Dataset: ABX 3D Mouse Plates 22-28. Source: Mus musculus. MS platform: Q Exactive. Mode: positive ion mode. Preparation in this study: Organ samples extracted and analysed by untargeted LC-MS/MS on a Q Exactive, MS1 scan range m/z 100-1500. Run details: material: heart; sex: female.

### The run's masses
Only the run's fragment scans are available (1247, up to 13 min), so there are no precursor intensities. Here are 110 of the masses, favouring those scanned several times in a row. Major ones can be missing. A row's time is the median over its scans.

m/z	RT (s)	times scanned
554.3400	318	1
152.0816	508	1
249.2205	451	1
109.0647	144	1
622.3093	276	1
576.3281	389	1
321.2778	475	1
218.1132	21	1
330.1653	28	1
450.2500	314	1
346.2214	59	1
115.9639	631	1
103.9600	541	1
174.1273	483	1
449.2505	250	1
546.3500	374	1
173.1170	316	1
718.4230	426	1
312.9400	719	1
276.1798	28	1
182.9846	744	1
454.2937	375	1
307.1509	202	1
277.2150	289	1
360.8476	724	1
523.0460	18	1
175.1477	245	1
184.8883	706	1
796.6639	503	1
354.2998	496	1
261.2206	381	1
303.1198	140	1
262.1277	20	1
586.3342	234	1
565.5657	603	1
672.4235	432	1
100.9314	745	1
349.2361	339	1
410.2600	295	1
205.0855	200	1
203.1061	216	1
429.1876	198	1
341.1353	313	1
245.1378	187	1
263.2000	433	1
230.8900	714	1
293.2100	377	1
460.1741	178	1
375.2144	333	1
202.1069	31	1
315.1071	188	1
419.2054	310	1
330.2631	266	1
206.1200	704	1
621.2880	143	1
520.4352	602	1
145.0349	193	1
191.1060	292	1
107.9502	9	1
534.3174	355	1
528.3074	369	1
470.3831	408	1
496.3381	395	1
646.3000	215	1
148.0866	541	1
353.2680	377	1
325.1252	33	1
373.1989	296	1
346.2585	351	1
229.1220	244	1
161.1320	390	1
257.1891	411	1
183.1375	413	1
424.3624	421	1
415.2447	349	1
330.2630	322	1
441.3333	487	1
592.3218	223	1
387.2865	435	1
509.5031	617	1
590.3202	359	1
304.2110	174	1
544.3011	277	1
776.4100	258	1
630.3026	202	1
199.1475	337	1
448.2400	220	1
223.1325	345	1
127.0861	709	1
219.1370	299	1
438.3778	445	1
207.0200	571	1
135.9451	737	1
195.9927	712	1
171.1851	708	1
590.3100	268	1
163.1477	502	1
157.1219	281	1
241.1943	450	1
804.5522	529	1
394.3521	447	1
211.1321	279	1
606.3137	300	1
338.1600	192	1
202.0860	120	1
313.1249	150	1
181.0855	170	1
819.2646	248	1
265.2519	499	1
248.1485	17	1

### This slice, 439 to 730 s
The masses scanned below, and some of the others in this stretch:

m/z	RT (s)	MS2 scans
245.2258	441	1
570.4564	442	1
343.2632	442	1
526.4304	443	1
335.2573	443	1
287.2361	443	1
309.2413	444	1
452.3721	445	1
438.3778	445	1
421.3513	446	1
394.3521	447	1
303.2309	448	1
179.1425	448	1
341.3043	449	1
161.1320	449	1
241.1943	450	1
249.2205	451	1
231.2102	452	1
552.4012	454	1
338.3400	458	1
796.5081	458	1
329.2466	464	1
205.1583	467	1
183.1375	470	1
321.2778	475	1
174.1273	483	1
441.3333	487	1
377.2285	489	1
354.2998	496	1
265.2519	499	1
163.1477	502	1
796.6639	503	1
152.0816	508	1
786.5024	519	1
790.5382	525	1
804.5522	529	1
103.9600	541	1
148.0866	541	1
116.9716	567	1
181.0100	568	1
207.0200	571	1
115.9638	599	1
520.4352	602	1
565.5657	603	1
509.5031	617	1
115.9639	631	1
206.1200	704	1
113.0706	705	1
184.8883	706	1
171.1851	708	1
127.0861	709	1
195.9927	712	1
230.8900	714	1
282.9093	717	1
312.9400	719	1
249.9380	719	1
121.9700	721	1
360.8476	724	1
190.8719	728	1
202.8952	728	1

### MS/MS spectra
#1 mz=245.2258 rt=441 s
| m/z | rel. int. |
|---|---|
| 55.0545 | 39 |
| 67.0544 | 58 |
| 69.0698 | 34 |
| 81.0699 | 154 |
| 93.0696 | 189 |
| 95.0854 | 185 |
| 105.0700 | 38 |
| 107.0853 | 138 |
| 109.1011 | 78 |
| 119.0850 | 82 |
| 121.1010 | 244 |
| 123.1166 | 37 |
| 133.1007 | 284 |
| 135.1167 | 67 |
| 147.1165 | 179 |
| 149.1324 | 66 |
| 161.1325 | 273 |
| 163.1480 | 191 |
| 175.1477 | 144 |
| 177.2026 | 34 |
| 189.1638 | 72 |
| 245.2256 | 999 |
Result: Ion formula C18H29+; adduct and structure open.
Peak formulas, by exact mass: 245.2256 C18H29+ (precursor) | 189.1638 C14H21+ loss of C4H8 | 175.1477 C13H19+ loss of C5H10 | 163.1480 C12H19+ loss of C6H10 | 161.1325 C12H17+ loss of C6H12 | 149.1324 C11H17+ loss of C7H12 | 147.1165 C11H15+ loss of C7H14 | 135.1167 C10H15+ loss of C8H14 | 133.1007 C10H13+ loss of C8H16 | 123.1166 C9H15+ loss of C9H14 | 121.1010 C9H13+ loss of C9H16 | 119.0850 C9H11+ loss of C9H18 | 109.1011 C8H13+ loss of C10H16 | 107.0853 C8H11+ loss of C10H18 | 105.0700 C8H9+ loss of C10H20 | 95.0854 C7H11+ loss of C11H18 | 93.0696 C7H9+ loss of C11H20 | 81.0699 C6H9+ loss of C12H20 | 69.0698 C5H9+ loss of C13H20 | 67.0544 C5H7+ loss of C13H22 | 55.0545 C4H7+ loss of C14H22

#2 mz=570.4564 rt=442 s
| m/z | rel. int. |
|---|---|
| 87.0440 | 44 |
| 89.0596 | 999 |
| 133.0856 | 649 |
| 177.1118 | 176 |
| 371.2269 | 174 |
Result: Ion C29H64NO9+, likely [M+NH4]+ of C29H60O9; structure open. Class: Organooxygen compounds.
Structure candidates for C29H60O9 [M+NH4]+, most likely first: CCCCCCCCCCCC(C)OCCOCCOCCOCCOCCOCCOCCOCCO, p=26% | CCCCCCCCCCCCCOCCOCCOCCOCCOCCOCCOCCOCCO, p=14% | CCCCCCCCCCC(CC)OCCOCCOCCOCCOCCOCCOCCOCCO (in silico), p=4% | CCCCCCC(CCCCCC)OCCOCCOCCOCCOCCOCCOCCOCCO (in silico), p=3% | not listed, p=53%
Peak formulas, by exact mass: 371.2269 C16H35O9+ loss of C13H29N | 177.1118 C8H17O4+ | 133.0856 C6H13O3+ | 89.0596 C4H9O2+ | 87.0440 C4H7O2+

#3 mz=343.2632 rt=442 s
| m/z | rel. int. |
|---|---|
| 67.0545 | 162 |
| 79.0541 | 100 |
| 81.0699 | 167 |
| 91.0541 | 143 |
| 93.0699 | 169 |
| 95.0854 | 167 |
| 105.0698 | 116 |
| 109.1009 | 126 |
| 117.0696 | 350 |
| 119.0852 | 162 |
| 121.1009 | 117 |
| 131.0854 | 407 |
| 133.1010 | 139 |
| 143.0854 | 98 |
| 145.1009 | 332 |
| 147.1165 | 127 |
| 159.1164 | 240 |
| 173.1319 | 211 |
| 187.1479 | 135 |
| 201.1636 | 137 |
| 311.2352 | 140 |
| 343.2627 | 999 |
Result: Ion formula C23H35O2+; adduct and structure open.
Peak formulas, by exact mass: 343.2627 C23H35O2+ (precursor) | 201.1636 C15H21+ loss of C8H14O2 | 187.1479 C14H19+ loss of C9H16O2 | 173.1319 C13H17+ loss of C10H18O2 | 159.1164 C12H15+ loss of C11H20O2 | 147.1165 C11H15+ loss of C12H20O2 | 145.1009 C11H13+ loss of C12H22O2 | 143.0854 C11H11+ | 133.1010 C10H13+ | 131.0854 C10H11+ | 121.1009 C9H13+ | 119.0852 C9H11+ | 117.0696 C9H9+ | 109.1009 C8H13+ | 105.0698 C8H9+ | 95.0854 C7H11+ | 93.0699 C7H9+ | 91.0541 C7H7+ | 81.0699 C6H9+ | 79.0541 C6H7+ | 67.0545 C5H7+

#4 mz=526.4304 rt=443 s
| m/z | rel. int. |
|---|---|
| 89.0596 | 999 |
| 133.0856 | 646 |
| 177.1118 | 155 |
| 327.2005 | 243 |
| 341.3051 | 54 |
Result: Ion C27H60NO8+, likely [M+NH4]+ of C27H56O8; structure open. Class: Organooxygen compounds.
Structure candidates for C27H56O8 [M+NH4]+, most likely first: CCCCCCCCCCCCCOCCOCCOCCOCCOCCOCCOCCO, p=19% | CCCCCCCCCCCC(C)OCCOCCOCCOCCOCCOCCOCCO (in silico), p=10% | not listed, p=71%
Peak formulas, by exact mass: 327.2005 C14H31O8+ loss of C13H29N

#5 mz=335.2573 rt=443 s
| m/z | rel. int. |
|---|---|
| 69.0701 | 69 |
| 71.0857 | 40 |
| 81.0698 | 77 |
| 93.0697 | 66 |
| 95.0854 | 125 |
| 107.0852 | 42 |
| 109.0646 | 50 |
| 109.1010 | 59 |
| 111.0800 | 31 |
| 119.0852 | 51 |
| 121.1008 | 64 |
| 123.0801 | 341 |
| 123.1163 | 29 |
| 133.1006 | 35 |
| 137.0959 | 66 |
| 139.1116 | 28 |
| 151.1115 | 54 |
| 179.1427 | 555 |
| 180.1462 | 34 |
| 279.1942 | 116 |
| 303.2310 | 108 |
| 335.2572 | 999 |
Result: Ion formula C21H35O3+; adduct and structure open.
Peak formulas, by exact mass: 335.2572 C21H35O3+ (precursor) | 303.2310 C20H31O2+ loss of CH4O | 279.1942 C17H27O3+ loss of C4H8 | 179.1427 C12H19O+ loss of C9H16O2 | 151.1115 C10H15O+ loss of C11H20O2 | 139.1116 C9H15O+ loss of C12H20O2 | 137.0959 C9H13O+ loss of C12H22O2 | 133.1006 C10H13+ | 123.1163 C9H15+ | 123.0801 C8H11O+ | 121.1008 C9H13+ | 119.0852 C9H11+ | 111.0800 C7H11O+ | 109.1010 C8H13+ | 109.0646 C7H9O+ | 107.0852 C8H11+ | 95.0854 C7H11+ | 93.0697 C7H9+ | 81.0698 C6H9+ | 71.0857 C5H11+ | 69.0701 C5H9+

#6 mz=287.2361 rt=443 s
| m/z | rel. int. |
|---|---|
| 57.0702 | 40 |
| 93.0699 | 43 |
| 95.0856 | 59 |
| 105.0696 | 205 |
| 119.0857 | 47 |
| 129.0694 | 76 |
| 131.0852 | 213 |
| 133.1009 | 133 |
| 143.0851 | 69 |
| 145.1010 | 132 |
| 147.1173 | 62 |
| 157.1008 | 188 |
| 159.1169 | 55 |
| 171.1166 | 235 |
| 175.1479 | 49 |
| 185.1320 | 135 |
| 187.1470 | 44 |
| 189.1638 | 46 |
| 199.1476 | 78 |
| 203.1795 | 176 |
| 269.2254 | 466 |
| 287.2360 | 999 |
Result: Ion formula C20H31O+; adduct and structure open.
Peak formulas, by exact mass: 287.2360 C20H31O+ (precursor) | 269.2254 C20H29+ loss of H2O | 203.1795 C15H23+ loss of C5H8O | 199.1476 C15H19+ loss of C5H12O | 189.1638 C14H21+ loss of C6H10O | 187.1470 C14H19+ loss of C6H12O | 185.1320 C14H17+ loss of C6H14O | 175.1479 C13H19+ loss of C7H12O | 171.1166 C13H15+ loss of C7H16O | 159.1169 C12H15+ loss of C8H16O | 157.1008 C12H13+ loss of C8H18O | 147.1173 C11H15+ loss of C9H16O | 145.1010 C11H13+ loss of C9H18O | 143.0851 C11H11+ loss of C9H20O | 133.1009 C10H13+ loss of C10H18O | 131.0852 C10H11+ loss of C10H20O | 129.0694 C10H9+ loss of C10H22O | 119.0857 C9H11+ loss of C11H20O | 105.0696 C8H9+ loss of C12H22O | 95.0856 C7H11+ loss of C13H20O | 93.0699 C7H9+ loss of C13H22O | 57.0702 C4H9+

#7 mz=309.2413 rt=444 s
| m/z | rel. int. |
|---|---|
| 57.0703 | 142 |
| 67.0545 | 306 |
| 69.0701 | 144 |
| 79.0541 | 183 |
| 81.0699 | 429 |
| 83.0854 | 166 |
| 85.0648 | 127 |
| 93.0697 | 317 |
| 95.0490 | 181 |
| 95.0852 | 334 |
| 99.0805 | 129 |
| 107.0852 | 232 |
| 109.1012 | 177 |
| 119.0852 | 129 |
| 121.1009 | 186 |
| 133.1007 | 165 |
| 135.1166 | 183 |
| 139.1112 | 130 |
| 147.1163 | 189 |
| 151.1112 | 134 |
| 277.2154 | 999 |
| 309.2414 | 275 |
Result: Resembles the [M+H-H2O]+ spectrum of FA 18:1;O methyl ester (m/z 295.2632); the precursor differs by +O -H2. That gives C19H33O3+. Suggests CH2 oxidized to a carbonyl. The formula is firmer than the structure.
Peak formulas, by exact mass: 309.2414 C19H33O3+ (precursor) | 277.2154 C18H29O2+ loss of CH4O | 151.1112 C10H15O+ loss of C9H18O2 | 147.1163 C11H15+ loss of C8H18O3 | 139.1112 C9H15O+ loss of C10H18O2 | 135.1166 C10H15+ loss of C9H18O3 | 133.1007 C10H13+ loss of C9H20O3 | 121.1009 C9H13+ loss of C10H20O3 | 119.0852 C9H11+ loss of C10H22O3 | 109.1012 C8H13+ | 107.0852 C8H11+ | 99.0805 C6H11O+ | 95.0852 C7H11+ | 95.0490 C6H7O+ | 93.0697 C7H9+ | 85.0648 C5H9O+ | 83.0854 C6H11+ | 81.0699 C6H9+ | 79.0541 C6H7+ | 69.0701 C5H9+ | 67.0545 C5H7+ | 57.0703 C4H9+

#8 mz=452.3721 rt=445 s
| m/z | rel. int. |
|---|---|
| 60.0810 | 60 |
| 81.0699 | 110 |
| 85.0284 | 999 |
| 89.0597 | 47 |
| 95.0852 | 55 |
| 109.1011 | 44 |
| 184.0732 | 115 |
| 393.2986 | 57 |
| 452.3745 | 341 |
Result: Level 3: CAR 20:2 | C27H49NO4 | [M+H]+. The chain is known only by its carbons and double bonds.
Peak formulas, by exact mass: 452.3745 C27H50NO4+ (precursor) | 393.2986 C24H41O4+ loss of C3H9N | 109.1011 C8H13+ | 95.0852 C7H11+ | 85.0284 C4H5O2+ | 81.0699 C6H9+ | 60.0810 C3H10N+

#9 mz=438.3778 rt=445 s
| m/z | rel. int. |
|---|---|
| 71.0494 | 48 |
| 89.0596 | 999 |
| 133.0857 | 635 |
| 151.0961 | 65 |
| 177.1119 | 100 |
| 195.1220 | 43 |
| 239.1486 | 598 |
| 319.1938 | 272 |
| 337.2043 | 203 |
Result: Ion C23H52NO6+, likely [M+NH4]+ of C23H48O6; structure open. Class: Organooxygen compounds.
Structure candidates for C23H48O6 [M+NH4]+, most likely first: 2-[2-[2-[2-(2-tridecoxyethoxy)ethoxy]ethoxy]ethoxy]ethanol, CCCCCCCCCCCCCOCCOCCOCCOCCOCCO, p=14% | CCCCCCCCCCCC(C)OCCOCCOCCOCCOCCO (in silico), p=9% | CCCCCCCC(CCCCC)OCCOCCOCCOCCOCCO, p=3% | not listed, p=74%
Peak formulas, by exact mass: 239.1486 C10H23O6+ loss of C13H29N | 195.1220 C8H19O5+ | 151.0961 C6H15O4+ | 71.0494 C4H7O+

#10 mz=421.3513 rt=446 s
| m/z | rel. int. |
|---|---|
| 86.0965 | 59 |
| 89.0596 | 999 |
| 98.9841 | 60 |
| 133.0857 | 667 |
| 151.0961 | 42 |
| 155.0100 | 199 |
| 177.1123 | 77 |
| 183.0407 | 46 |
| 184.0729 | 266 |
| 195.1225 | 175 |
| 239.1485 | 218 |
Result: Appears at about the same time as scan 9, and the two masses fit one molecule, C23H48O6, as [M+NH4]+ there and [M+H]+ here. So this ion is probably C23H49O6+.
Structure candidates for C23H48O6 [M+H]+, most likely first: 2-[2-[2-[2-(2-tridecoxyethoxy)ethoxy]ethoxy]ethoxy]ethanol, CCCCCCCCCCCCCOCCOCCOCCOCCOCCO, p=12% | CCCCCCCCCCCC(C)OCCOCCOCCOCCOCCO (in silico), p=3% | not listed, p=85%
Peak formulas, by exact mass: 239.1485 C10H23O6+ loss of C13H26 | 195.1225 C8H19O5+ | 151.0961 C6H15O4+

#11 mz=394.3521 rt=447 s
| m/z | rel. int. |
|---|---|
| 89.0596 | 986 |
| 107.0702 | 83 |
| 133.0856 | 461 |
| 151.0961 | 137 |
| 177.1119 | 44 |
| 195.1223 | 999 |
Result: Ion C21H48NO5+, likely [M+NH4]+ of C21H44O5; structure open. Class: Organooxygen compounds.
Structure candidates for C21H44O5 [M+NH4]+, most likely first: 2-[2-[2-(2-tridecoxyethoxy)ethoxy]ethoxy]ethanol, CCCCCCCCCCCCCOCCOCCOCCOCCO, p=13% | 2-[2-[2-(2-tridecan-7-yloxyethoxy)ethoxy]ethoxy]ethanol, CCCCCCC(CCCCCC)OCCOCCOCCOCCO, p=6% | CCCCCCCCCCCC(C)OCCOCCOCCOCCO (in silico), p=4% | not listed, p=77%
Peak formulas, by exact mass: 195.1223 C8H19O5+ loss of C13H29N | 151.0961 C6H15O4+ | 107.0702 C4H11O3+

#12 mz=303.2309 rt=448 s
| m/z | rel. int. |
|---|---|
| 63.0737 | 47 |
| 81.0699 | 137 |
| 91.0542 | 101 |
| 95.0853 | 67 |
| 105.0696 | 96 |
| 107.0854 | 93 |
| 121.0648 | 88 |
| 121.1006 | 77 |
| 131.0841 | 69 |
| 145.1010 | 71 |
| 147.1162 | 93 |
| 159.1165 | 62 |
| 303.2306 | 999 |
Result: Ion formula C20H31O2+; adduct and structure open.
Structure candidates for C20H30O2 [M+H]+, most likely first: Stenbolone, CC1=CC2(C)C(CCC3C2CCC2(C)C(O)CCC32)CC1=O, p=23% | Methyl-1-testosterone, CC12C=CC(=O)CC1CCC1C2CCC2(C)C1CCC2(C)O, p=8% | CC12CCC3C(CCC4CC=C(C=O)CC43C)C1CCC2O, p=4% | Metenolone, CC1=CC(=O)CC2CCC3C4CCC(O)C4(C)CCC3C12C, p=4% | not listed, p=61%
Peak formulas, by exact mass: 303.2306 C20H31O2+ (precursor) | 159.1165 C12H15+ loss of C8H16O2 | 147.1162 C11H15+ loss of C9H16O2 | 145.1010 C11H13+ loss of C9H18O2 | 121.1006 C9H13+ loss of C11H18O2 | 121.0648 C8H9O+ loss of C12H22O | 107.0854 C8H11+ loss of C12H20O2 | 105.0696 C8H9+ loss of C12H22O2 | 95.0853 C7H11+ | 91.0542 C7H7+ | 81.0699 C6H9+

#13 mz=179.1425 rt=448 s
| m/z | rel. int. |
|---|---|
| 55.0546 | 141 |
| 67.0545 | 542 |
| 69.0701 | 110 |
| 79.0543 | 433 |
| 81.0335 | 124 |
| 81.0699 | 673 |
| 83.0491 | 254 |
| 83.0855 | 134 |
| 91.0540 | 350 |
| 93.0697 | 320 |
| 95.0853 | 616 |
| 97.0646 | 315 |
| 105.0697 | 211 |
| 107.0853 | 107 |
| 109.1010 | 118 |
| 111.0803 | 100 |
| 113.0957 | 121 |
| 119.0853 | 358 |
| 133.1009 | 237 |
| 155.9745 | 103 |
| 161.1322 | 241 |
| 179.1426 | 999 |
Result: Ion formula C12H19O+; adduct and structure open.
Peak formulas, by exact mass: 179.1426 C12H19O+ (precursor) | 161.1322 C12H17+ loss of H2O | 133.1009 C10H13+ loss of C2H6O | 119.0853 C9H11+ loss of C3H8O | 113.0957 C7H13O+ loss of C5H6 | 111.0803 C7H11O+ loss of C5H8 | 109.1010 C8H13+ loss of C4H6O | 107.0853 C8H11+ loss of C4H8O | 105.0697 C8H9+ loss of C4H10O | 97.0646 C6H9O+ loss of C6H10 | 95.0853 C7H11+ loss of C5H8O | 93.0697 C7H9+ loss of C5H10O | 91.0540 C7H7+ loss of C5H12O | 83.0855 C6H11+ loss of C6H8O | 83.0491 C5H7O+ loss of C7H12 | 81.0699 C6H9+ loss of C6H10O | 81.0335 C5H5O+ loss of C7H14 | 79.0543 C6H7+ loss of C6H12O | 69.0701 C5H9+ loss of C7H10O | 67.0545 C5H7+ loss of C7H12O | 55.0546 C4H7+ loss of C8H12O

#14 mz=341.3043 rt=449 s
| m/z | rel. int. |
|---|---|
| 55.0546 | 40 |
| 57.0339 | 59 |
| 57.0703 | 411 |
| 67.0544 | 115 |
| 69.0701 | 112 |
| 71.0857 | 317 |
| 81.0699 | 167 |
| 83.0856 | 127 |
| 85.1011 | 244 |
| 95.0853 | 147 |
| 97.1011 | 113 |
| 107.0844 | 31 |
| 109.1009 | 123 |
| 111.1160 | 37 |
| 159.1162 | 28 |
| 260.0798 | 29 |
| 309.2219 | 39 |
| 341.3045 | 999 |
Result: Ion formula C21H41O3+; adduct and structure open. Class: Glycerolipids.
Peak formulas, by exact mass: 341.3045 C21H41O3+ (precursor) | 159.1162 C12H15+ | 111.1160 C8H15+ | 109.1009 C8H13+ | 107.0844 C8H11+ | 97.1011 C7H13+ | 95.0853 C7H11+ | 85.1011 C6H13+ | 83.0856 C6H11+ | 81.0699 C6H9+ | 71.0857 C5H11+ | 69.0701 C5H9+ | 67.0544 C5H7+ | 57.0703 C4H9+ | 57.0339 C3H5O+ | 55.0546 C4H7+

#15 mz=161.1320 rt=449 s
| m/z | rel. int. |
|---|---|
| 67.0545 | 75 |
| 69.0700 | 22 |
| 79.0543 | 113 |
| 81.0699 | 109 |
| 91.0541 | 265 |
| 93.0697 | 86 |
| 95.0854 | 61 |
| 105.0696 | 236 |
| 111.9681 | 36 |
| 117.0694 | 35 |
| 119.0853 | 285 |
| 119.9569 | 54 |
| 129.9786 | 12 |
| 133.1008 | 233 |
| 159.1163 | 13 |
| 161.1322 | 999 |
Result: Ion formula C12H17+; adduct and structure open.
Peak formulas, by exact mass: 161.1322 C12H17+ (precursor) | 133.1008 C10H13+ loss of C2H4 | 119.0853 C9H11+ loss of C3H6 | 117.0694 C9H9+ loss of C3H8 | 105.0696 C8H9+ loss of C4H8 | 95.0854 C7H11+ loss of C5H6 | 93.0697 C7H9+ loss of C5H8 | 91.0541 C7H7+ loss of C5H10 | 81.0699 C6H9+ loss of C6H8 | 79.0543 C6H7+ loss of C6H10 | 69.0700 C5H9+ loss of C7H8 | 67.0545 C5H7+ loss of C7H10

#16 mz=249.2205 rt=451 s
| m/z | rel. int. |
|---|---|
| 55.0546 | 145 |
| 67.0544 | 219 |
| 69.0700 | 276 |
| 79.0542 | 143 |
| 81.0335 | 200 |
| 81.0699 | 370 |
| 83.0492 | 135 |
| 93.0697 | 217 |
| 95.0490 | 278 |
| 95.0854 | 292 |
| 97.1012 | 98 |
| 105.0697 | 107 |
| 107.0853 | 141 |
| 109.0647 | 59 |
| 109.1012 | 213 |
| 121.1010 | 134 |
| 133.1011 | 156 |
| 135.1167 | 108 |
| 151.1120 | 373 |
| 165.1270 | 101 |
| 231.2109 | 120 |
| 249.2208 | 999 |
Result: Ion formula C17H29O+; adduct and structure open.
Peak formulas, by exact mass: 249.2208 C17H29O+ (precursor) | 231.2109 C17H27+ loss of H2O | 165.1270 C11H17O+ loss of C6H12 | 151.1120 C10H15O+ loss of C7H14 | 135.1167 C10H15+ loss of C7H14O | 133.1011 C10H13+ loss of C7H16O | 121.1010 C9H13+ loss of C8H16O | 109.1012 C8H13+ loss of C9H16O | 109.0647 C7H9O+ loss of C10H20 | 107.0853 C8H11+ loss of C9H18O | 105.0697 C8H9+ loss of C9H20O | 97.1012 C7H13+ loss of C10H16O | 95.0854 C7H11+ loss of C10H18O | 95.0490 C6H7O+ loss of C11H22 | 93.0697 C7H9+ loss of C10H20O | 83.0492 C5H7O+ loss of C12H22 | 81.0699 C6H9+ loss of C11H20O | 81.0335 C5H5O+ loss of C12H24 | 79.0542 C6H7+ loss of C11H22O | 69.0700 C5H9+ loss of C12H20O | 67.0544 C5H7+ loss of C12H22O | 55.0546 C4H7+ loss of C13H22O

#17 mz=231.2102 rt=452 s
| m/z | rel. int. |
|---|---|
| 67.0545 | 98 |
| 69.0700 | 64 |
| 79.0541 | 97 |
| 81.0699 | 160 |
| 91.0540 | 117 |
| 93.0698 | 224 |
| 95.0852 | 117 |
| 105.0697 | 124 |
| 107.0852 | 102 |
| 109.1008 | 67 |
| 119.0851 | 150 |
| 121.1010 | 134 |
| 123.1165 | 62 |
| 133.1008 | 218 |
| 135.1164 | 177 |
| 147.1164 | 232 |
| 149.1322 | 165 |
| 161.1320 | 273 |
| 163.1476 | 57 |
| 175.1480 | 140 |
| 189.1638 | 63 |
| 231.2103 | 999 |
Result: Ion formula C17H27+; adduct and structure open.
Peak formulas, by exact mass: 231.2103 C17H27+ (precursor) | 189.1638 C14H21+ loss of C3H6 | 175.1480 C13H19+ loss of C4H8 | 163.1476 C12H19+ loss of C5H8 | 161.1320 C12H17+ loss of C5H10 | 149.1322 C11H17+ loss of C6H10 | 147.1164 C11H15+ loss of C6H12 | 135.1164 C10H15+ loss of C7H12 | 133.1008 C10H13+ loss of C7H14 | 123.1165 C9H15+ loss of C8H12 | 121.1010 C9H13+ loss of C8H14 | 119.0851 C9H11+ loss of C8H16 | 109.1008 C8H13+ loss of C9H14 | 107.0852 C8H11+ loss of C9H16 | 105.0697 C8H9+ loss of C9H18 | 95.0852 C7H11+ loss of C10H16 | 93.0698 C7H9+ loss of C10H18 | 91.0540 C7H7+ loss of C10H20 | 81.0699 C6H9+ loss of C11H18 | 79.0541 C6H7+ loss of C11H20 | 69.0700 C5H9+ loss of C12H18 | 67.0545 C5H7+ loss of C12H20

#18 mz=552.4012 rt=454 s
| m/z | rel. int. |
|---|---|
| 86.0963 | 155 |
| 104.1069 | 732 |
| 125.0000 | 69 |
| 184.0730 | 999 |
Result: Fragments are those of a lysophosphatidylcholine. Mass fits LPC 20:0, C28H58NO7P, as [M+H]+. Branching and the place of the chain on the backbone are not determined.
Peak formulas, by exact mass: 184.0730 C5H15NO4P+ | 125.0000 C2H6O4P+ | 104.1069 C5H14NO+ | 86.0963 C5H12N+

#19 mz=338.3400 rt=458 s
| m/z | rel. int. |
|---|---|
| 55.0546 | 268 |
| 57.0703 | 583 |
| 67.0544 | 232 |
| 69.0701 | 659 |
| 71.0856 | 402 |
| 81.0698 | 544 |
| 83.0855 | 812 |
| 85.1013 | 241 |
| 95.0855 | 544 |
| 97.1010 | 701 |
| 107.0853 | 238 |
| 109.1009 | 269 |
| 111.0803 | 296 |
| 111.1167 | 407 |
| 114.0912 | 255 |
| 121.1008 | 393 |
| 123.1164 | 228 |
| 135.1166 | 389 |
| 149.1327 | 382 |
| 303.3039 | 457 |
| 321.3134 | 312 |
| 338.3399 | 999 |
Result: Lipid FA 22:1 amide (C22H43NO, [M+H]+), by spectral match. Double-bond position and branching are not determined.
Peak formulas, by exact mass: 338.3399 C22H44NO+ (precursor) | 303.3039 C22H39+ loss of H2O + NH3 | 149.1327 C11H17+ | 135.1166 C10H15+ | 123.1164 C9H15+ | 121.1008 C9H13+ | 114.0912 C6H12NO+ | 111.1167 C8H15+ | 111.0803 C7H11O+ | 109.1009 C8H13+ | 107.0853 C8H11+ | 97.1010 C7H13+ | 95.0855 C7H11+ | 85.1013 C6H13+ | 83.0855 C6H11+ | 81.0698 C6H9+ | 71.0856 C5H11+ | 69.0701 C5H9+ | 67.0544 C5H7+ | 57.0703 C4H9+ | 55.0546 C4H7+

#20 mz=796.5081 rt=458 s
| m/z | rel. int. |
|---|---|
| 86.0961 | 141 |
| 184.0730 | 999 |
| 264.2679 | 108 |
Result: Ion formula C43H75NO10P+; adduct and structure open. Class: Glycerophospholipids.
Structure candidates for C43H75NO10P [M]+, most likely first: CCCc1cc(C)c(CCCCCCCCC(=O)OCC(COP(=O)(O)OCC[N+](C)(C)C)OC(=O)CCCCCCCCc2oc(CCC)c(C)c2C)o1 (in silico), p=6% | CCCc1cc(C)c(CCCCCCCCC(=O)OC(COC(=O)CCCCCCCCc2oc(CCC)c(C)c2C)COP(=O)(O)OCC[N+](C)(C)C)o1 (in silico), p=5% | not listed, p=89%
Peak formulas, by exact mass: 264.2679 C18H34N+ | 184.0730 C5H15NO4P+ | 86.0961 C5H12N+

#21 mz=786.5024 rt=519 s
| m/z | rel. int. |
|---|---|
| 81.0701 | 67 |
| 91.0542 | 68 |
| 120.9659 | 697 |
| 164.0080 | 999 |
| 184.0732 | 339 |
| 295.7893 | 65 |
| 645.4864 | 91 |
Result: Ion formula C43H74NNaO8P+; adduct and structure open. Class: Glycerophospholipids.
Peak formulas, by exact mass: 164.0080 C2H8NNaO4P+ | 91.0542 C7H7+ | 81.0701 C6H9+

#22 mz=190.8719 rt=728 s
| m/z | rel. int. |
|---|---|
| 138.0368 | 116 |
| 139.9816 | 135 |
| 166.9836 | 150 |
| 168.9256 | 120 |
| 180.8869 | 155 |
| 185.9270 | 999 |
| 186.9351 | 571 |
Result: Reads as inorganic or metal-containing ion.

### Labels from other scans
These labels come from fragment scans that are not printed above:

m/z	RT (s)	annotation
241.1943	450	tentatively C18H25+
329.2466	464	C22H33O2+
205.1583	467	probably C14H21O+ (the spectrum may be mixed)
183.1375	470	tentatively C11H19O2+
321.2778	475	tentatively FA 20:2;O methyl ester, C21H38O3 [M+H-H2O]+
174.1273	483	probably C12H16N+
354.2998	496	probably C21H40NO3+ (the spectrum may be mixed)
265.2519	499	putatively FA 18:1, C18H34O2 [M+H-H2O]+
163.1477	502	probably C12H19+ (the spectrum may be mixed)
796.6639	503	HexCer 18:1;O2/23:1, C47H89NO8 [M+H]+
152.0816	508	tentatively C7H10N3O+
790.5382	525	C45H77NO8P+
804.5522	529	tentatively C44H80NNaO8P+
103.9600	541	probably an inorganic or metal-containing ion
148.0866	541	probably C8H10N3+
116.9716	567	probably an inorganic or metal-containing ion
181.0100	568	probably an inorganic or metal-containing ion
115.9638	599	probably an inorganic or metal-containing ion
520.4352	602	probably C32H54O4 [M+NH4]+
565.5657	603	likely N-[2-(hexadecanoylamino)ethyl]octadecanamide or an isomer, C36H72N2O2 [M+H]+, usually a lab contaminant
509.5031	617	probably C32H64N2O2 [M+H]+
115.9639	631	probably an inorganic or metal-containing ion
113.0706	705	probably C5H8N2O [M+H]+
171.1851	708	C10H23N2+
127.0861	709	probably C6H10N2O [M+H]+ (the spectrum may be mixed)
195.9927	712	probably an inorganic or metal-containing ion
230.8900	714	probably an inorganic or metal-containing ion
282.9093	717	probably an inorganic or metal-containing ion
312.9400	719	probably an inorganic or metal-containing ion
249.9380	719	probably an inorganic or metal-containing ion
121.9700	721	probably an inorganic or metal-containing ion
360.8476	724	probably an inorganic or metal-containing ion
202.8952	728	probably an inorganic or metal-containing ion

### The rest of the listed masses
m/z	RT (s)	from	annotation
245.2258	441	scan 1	C18H29+
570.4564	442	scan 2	probably C29H60O9 [M+NH4]+, in a PEG-type series, so probably a contaminant
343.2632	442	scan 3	C23H35O2+
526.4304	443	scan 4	probably C27H56O8 [M+NH4]+, in a PEG-type series, so probably a contaminant
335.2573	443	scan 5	C21H35O3+
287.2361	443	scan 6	C20H31O+
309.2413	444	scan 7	C19H33O3+
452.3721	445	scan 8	CAR 20:2, C27H49NO4 [M+H]+
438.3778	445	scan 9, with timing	probably [M+NH4]+ of the molecule that gives 421.3513 (C23H48O6)
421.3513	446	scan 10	probably C23H48O6 [M+H]+
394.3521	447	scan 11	probably C21H44O5 [M+NH4]+, in a PEG-type series, so probably a contaminant
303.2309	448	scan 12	C20H31O2+
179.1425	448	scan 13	C12H19O+
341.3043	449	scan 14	C21H41O3+
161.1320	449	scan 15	C12H17+
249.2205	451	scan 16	C17H29O+
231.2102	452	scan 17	C17H27+
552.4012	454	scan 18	LPC 20:0, C28H58NO7P [M+H]+
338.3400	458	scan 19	putatively FA 22:1 amide, C22H43NO [M+H]+, usually a lab contaminant
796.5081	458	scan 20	C43H75NO10P+
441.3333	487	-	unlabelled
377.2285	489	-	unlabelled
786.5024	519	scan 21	C43H74NNaO8P+
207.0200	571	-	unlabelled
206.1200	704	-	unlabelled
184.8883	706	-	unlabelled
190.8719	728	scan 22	probably an inorganic or metal-containing ion

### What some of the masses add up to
- At 446 s, 2 masses probably come from one molecule, C23H48O6: 421.3513 [M+H]+ and 438.3778 [M+NH4]+.